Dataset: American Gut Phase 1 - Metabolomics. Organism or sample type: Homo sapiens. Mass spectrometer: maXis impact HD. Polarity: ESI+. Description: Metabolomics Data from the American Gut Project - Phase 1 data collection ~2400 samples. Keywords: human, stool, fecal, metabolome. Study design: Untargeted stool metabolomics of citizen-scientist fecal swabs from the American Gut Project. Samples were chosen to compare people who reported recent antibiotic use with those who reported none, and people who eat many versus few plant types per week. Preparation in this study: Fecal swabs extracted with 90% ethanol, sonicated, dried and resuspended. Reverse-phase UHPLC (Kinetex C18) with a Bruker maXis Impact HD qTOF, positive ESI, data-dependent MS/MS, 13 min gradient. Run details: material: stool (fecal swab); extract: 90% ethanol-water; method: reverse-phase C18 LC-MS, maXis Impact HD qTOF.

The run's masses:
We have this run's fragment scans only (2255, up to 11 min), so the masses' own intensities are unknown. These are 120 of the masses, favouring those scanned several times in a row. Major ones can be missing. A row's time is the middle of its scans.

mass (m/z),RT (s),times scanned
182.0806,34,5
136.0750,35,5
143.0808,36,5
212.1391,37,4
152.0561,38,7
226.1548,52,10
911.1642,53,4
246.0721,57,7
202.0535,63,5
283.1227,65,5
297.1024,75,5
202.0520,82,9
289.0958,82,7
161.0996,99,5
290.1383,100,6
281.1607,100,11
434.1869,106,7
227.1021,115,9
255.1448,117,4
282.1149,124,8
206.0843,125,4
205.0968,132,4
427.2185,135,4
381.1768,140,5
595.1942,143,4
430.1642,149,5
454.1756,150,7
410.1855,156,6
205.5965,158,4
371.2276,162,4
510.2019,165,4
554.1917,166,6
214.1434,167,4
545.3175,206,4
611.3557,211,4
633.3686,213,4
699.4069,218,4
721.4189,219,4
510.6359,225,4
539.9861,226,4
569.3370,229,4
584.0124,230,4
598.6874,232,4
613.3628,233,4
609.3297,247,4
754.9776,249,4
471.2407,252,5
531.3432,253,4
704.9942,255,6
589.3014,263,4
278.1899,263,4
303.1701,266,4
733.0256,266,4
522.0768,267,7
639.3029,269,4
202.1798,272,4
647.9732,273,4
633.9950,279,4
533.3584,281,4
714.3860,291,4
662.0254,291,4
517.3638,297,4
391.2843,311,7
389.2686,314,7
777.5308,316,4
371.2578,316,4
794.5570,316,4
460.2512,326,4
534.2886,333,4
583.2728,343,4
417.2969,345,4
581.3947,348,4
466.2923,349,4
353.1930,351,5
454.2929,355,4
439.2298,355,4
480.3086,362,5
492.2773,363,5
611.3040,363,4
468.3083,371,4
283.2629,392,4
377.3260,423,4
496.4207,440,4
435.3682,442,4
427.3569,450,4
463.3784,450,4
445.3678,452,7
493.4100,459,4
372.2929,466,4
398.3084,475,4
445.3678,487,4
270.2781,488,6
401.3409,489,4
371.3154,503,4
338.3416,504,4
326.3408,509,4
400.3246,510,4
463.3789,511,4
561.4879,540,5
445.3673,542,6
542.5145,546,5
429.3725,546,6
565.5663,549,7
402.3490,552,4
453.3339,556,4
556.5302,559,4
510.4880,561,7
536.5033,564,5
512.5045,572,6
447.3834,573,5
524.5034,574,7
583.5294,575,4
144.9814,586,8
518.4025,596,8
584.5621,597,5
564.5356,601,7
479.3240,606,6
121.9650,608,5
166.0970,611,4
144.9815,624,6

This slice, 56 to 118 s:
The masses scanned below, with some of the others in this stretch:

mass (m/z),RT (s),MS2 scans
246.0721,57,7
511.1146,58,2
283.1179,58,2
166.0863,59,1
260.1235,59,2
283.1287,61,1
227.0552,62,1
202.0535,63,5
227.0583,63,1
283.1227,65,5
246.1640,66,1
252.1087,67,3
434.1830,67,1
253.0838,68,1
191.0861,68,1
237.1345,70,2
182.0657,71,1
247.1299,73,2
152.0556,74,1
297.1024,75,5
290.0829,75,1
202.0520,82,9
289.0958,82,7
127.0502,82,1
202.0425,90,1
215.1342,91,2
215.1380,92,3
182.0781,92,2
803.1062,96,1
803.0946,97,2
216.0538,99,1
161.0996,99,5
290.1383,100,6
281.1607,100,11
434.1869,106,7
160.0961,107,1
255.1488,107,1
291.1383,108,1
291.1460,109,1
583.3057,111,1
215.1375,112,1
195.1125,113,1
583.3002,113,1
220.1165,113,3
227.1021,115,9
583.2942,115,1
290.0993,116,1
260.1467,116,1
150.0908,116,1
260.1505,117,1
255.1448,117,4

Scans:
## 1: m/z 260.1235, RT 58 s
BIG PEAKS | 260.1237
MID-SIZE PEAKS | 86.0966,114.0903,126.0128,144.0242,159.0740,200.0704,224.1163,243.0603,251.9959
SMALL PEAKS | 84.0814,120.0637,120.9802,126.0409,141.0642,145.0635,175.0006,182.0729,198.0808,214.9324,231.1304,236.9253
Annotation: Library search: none. No confident formula. By mass alone: 86.0966 C5H12N+, 84.0814 C5H10N+.

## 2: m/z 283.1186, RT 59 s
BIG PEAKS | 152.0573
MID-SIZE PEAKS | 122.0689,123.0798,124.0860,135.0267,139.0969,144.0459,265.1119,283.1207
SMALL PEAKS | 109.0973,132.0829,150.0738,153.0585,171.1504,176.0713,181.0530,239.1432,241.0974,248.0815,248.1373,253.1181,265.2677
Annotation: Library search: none. Formula candidates: C15H15N4O2+, score 0.36. By mass alone: 124.0860 C6H10N3+.

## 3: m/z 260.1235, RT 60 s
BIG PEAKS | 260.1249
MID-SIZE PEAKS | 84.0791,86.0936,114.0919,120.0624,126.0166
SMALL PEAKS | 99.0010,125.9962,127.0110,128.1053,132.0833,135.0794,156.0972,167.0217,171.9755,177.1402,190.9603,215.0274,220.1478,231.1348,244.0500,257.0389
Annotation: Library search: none. No confident formula. By mass alone: 114.0919 C6H12NO+.

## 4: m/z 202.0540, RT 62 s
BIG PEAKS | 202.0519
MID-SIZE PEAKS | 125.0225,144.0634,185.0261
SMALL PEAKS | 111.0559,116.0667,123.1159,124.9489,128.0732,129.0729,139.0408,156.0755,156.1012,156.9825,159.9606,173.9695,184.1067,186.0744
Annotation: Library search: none. No confident formula. Precursor loses NH3 to 185.0261.

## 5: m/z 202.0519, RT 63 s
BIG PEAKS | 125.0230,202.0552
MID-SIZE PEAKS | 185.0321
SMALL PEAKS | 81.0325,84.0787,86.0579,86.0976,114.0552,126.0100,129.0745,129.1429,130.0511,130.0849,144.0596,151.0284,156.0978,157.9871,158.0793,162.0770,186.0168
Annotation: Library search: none. Formula candidates: C8H12NO3S+, score 0.15. By mass alone: 114.0552 C5H8NO2+.

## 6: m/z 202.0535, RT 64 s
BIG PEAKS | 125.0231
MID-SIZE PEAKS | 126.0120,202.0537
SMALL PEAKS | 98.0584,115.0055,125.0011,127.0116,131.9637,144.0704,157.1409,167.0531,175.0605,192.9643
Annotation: Ion formula probably C8H12NO3S+. Estimated probability 0.61.
Peak formulas, by exact mass: 125.0231 C6H5O3+; 126.0120 C6H6OS+•; 202.0537 precursor

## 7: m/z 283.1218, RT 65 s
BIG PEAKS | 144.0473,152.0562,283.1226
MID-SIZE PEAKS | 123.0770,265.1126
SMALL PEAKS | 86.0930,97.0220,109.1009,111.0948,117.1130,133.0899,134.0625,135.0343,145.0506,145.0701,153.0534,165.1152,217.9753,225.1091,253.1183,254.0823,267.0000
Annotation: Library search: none. No confident formula. By mass alone: 117.1130 C4H13N4+, 109.1009 C8H13+.

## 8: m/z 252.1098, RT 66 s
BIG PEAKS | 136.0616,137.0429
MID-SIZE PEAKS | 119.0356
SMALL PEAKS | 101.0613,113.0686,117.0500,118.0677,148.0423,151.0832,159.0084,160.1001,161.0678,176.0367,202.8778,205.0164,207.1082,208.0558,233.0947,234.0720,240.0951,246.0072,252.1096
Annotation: Ion formula C10H14N5O3+; adduct and structure open. This scan alone may not settle the call. Some main peaks are unassigned, so the spectrum may be mixed.

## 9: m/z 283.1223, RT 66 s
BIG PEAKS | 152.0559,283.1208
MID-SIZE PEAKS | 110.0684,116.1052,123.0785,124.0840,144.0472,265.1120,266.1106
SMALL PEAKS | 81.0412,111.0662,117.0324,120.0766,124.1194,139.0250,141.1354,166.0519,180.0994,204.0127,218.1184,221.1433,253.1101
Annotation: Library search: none. No confident formula. Precursor loses H2O to 265.1120, CH2O to 253.1101.

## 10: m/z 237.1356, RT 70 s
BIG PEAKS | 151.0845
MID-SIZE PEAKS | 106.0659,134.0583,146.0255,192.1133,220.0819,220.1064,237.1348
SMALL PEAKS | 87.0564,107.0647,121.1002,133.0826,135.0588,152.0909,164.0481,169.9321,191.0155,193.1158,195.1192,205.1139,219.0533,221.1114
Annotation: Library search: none. No confident formula. Precursor loses CH3NO to 192.1133. By mass alone: 121.1002 C9H13+.

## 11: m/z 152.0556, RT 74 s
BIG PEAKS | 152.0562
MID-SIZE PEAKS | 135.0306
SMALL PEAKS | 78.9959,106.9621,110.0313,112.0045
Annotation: Ion formula probably C5H6N5O+. Estimated probability 0.54.
Peak formulas, by exact mass: 135.0306 C5H3N4O+; 152.0562 precursor

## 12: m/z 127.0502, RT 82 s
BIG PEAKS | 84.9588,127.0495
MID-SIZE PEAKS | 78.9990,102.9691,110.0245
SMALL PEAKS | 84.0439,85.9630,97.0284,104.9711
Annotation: Ion formula probably C5H7N2O2+. The call may need more than this one scan.

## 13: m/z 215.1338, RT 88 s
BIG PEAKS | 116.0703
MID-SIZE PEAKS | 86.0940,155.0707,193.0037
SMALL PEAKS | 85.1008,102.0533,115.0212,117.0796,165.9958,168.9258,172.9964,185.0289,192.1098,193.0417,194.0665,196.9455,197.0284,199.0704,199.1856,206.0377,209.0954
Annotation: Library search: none. No confident formula.

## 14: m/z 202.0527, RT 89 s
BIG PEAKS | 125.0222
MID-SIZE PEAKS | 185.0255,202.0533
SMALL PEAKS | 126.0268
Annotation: Ion formula C8H12NO3S+; adduct and structure open. Estimated probability 0.96.
Peak formulas, by exact mass: 125.0222 C6H5O3+; 185.0255 C8H9O3S+; 202.0533 precursor

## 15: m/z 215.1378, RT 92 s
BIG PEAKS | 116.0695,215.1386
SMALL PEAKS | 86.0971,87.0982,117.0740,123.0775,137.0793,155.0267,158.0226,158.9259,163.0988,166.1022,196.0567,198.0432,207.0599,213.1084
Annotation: Ion formula probably C10H19N2O3+. Estimated probability 0.61. Likely class: Carboxylic acids and derivatives.
Peak formulas, by exact mass: 86.0971 C5H12N+; 116.0695 C5H10NO2+; 215.1386 precursor
Candidates for C10H18N2O3 [M+H]+, with the chance of each: Valylproline, CC(C)C(N)C(=O)N1CCCC1C(=O)O 0.13; none of these 0.87

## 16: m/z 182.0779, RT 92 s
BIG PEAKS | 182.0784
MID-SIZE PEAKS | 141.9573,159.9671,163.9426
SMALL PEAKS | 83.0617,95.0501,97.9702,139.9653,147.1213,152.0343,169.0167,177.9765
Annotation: Reads as inorganic or metal-containing ion. Estimated probability 0.80.

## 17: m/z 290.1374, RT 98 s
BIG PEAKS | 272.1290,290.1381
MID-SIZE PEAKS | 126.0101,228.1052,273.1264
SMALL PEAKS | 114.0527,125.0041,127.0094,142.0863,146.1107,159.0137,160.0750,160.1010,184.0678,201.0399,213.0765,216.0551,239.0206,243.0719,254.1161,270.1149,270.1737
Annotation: Ion formula probably C16H20NO4+. Estimated probability 0.60.
Peak formulas, by exact mass: 142.0863 C7H12NO2+; 160.0750 C10H10NO+; 254.1161 C16H16NO2+; 272.1290 C16H18NO3+; 290.1381 precursor

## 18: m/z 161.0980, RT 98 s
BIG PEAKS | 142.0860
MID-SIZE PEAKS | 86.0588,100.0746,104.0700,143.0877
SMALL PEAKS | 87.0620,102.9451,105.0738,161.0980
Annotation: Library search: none. No confident formula.

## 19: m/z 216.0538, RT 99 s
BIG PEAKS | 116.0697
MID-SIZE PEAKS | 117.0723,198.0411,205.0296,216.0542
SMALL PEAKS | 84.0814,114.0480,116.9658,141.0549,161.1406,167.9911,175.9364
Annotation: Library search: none. No confident formula. By mass alone: 141.0549 C7H9O3+, 84.0814 C5H10N+.

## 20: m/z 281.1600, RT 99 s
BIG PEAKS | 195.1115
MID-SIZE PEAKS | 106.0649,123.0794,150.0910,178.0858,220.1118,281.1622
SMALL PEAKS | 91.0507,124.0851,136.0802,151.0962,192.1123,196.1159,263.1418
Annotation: C13H21N4O3+; most likely C13H20N4O3 as [M+H]+. No structure assigned. Estimated probability 0.84. Likely class: Carboxylic acids and derivatives.
Peak formulas, by exact mass: 106.0649 C7H8N+; 123.0794 C8H11O+; 150.0910 C9H12NO+; 178.0858 C10H12NO2+; 192.1123 C10H14N3O+; 195.1115 C10H15N2O2+; 281.1622 precursor

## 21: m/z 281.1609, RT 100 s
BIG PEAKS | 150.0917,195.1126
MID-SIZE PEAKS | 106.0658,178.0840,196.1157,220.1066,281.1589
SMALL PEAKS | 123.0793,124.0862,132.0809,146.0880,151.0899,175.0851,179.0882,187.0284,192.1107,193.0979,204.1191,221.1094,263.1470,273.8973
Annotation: C13H21N4O3+; most likely C13H20N4O3 as [M+H]+. No structure assigned. Estimated probability 0.84.
Peak formulas, by exact mass: 106.0658 C7H8N+; 123.0793 C8H11O+; 124.0862 C6H10N3+; 150.0917 C9H12NO+; 178.0840 C8H10N4O+•; 195.1126 C10H15N2O2+; 220.1066 C11H14N3O2+; 281.1589 precursor

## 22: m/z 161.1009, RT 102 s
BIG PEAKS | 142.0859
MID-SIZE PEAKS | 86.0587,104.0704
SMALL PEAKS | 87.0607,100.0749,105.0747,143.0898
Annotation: Ion formula probably C7H14NO3+. What was isolated is the M+1 isotope of that ion. Estimated probability 0.74.

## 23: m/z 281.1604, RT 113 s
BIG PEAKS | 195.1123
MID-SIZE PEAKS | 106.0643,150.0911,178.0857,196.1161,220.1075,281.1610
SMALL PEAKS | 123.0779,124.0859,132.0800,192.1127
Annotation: Ion formula probably C13H21N4O3+. Estimated probability 0.89.
Peak formulas, by exact mass: 106.0643 C7H8N+; 124.0859 C6H10N3+; 150.0911 C9H12NO+; 178.0857 C10H12NO2+; 192.1127 C10H14N3O+; 195.1123 C10H15N2O2+; 220.1075 C11H14N3O2+; 281.1610 precursor

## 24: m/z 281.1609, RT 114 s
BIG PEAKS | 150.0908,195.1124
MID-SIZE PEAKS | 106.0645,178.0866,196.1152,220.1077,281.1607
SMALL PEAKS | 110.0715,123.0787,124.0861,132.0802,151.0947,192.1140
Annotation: Ion formula probably C13H21N4O3+. Estimated probability 0.89. Likely class: Carboxylic acids and derivatives.
Peak formulas, by exact mass: 106.0645 C7H8N+; 124.0861 C6H10N3+; 150.0908 C9H12NO+; 178.0866 C10H12NO2+; 195.1124 C10H15N2O2+; 220.1077 C11H14N3O2+; 281.1607 precursor

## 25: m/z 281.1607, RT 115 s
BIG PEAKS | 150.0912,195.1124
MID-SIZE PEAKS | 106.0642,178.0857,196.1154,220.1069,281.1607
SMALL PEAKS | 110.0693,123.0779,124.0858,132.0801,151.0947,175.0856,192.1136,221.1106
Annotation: Ion formula probably C13H21N4O3+. Estimated probability 0.89.
Peak formulas, by exact mass: 106.0642 C7H8N+; 124.0858 C6H10N3+; 150.0912 C9H12NO+; 178.0857 C10H12NO2+; 192.1136 C10H14N3O+; 195.1124 C10H15N2O2+; 220.1069 C11H14N3O2+; 281.1607 precursor

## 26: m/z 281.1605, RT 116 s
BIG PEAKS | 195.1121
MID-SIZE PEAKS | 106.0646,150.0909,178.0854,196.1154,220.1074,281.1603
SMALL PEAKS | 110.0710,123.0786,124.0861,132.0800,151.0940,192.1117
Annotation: Ion formula probably C13H21N4O3+. Estimated probability 0.89. Likely class: Carboxylic acids and derivatives.
Peak formulas, by exact mass: 106.0646 C7H8N+; 110.0710 C5H8N3+; 124.0861 C6H10N3+; 150.0909 C9H12NO+; 178.0854 C10H12NO2+; 192.1117 C10H14N3O+; 195.1121 C10H15N2O2+; 220.1074 C11H14N3O2+; 281.1603 precursor

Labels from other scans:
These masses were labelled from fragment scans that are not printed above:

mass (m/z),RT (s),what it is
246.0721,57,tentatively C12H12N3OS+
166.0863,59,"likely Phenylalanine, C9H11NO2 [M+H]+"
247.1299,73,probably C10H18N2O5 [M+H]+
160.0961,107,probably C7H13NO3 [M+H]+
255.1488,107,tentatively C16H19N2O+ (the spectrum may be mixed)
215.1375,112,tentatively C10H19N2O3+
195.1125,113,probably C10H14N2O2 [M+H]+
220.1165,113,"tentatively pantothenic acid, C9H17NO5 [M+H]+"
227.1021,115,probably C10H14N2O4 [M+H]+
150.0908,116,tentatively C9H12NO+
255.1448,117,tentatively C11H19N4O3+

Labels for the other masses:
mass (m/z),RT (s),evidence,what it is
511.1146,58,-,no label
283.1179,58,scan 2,no label
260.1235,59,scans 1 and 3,no label
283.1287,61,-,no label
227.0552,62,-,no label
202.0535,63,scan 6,tentatively C8H12NO3S+
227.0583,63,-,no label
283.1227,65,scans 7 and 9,no label
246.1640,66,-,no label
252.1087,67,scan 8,probably C10H14N5O3+ (the spectrum may be mixed)
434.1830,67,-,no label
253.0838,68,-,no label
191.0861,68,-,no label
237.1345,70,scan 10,no label
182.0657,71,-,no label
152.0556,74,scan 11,tentatively C5H6N5O+
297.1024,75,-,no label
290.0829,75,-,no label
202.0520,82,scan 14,C8H12NO3S+
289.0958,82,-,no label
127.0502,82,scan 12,tentatively C5H7N2O2+
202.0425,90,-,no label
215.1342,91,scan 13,no label
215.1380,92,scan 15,tentatively C10H19N2O3+
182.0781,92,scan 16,probably an inorganic or metal-containing ion
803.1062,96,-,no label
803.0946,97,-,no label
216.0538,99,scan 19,no label
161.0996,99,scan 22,perhaps an isotope peak of C7H14NO3+
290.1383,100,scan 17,tentatively C16H20NO4+
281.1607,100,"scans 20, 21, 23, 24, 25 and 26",probably C13H20N4O3 [M+H]+
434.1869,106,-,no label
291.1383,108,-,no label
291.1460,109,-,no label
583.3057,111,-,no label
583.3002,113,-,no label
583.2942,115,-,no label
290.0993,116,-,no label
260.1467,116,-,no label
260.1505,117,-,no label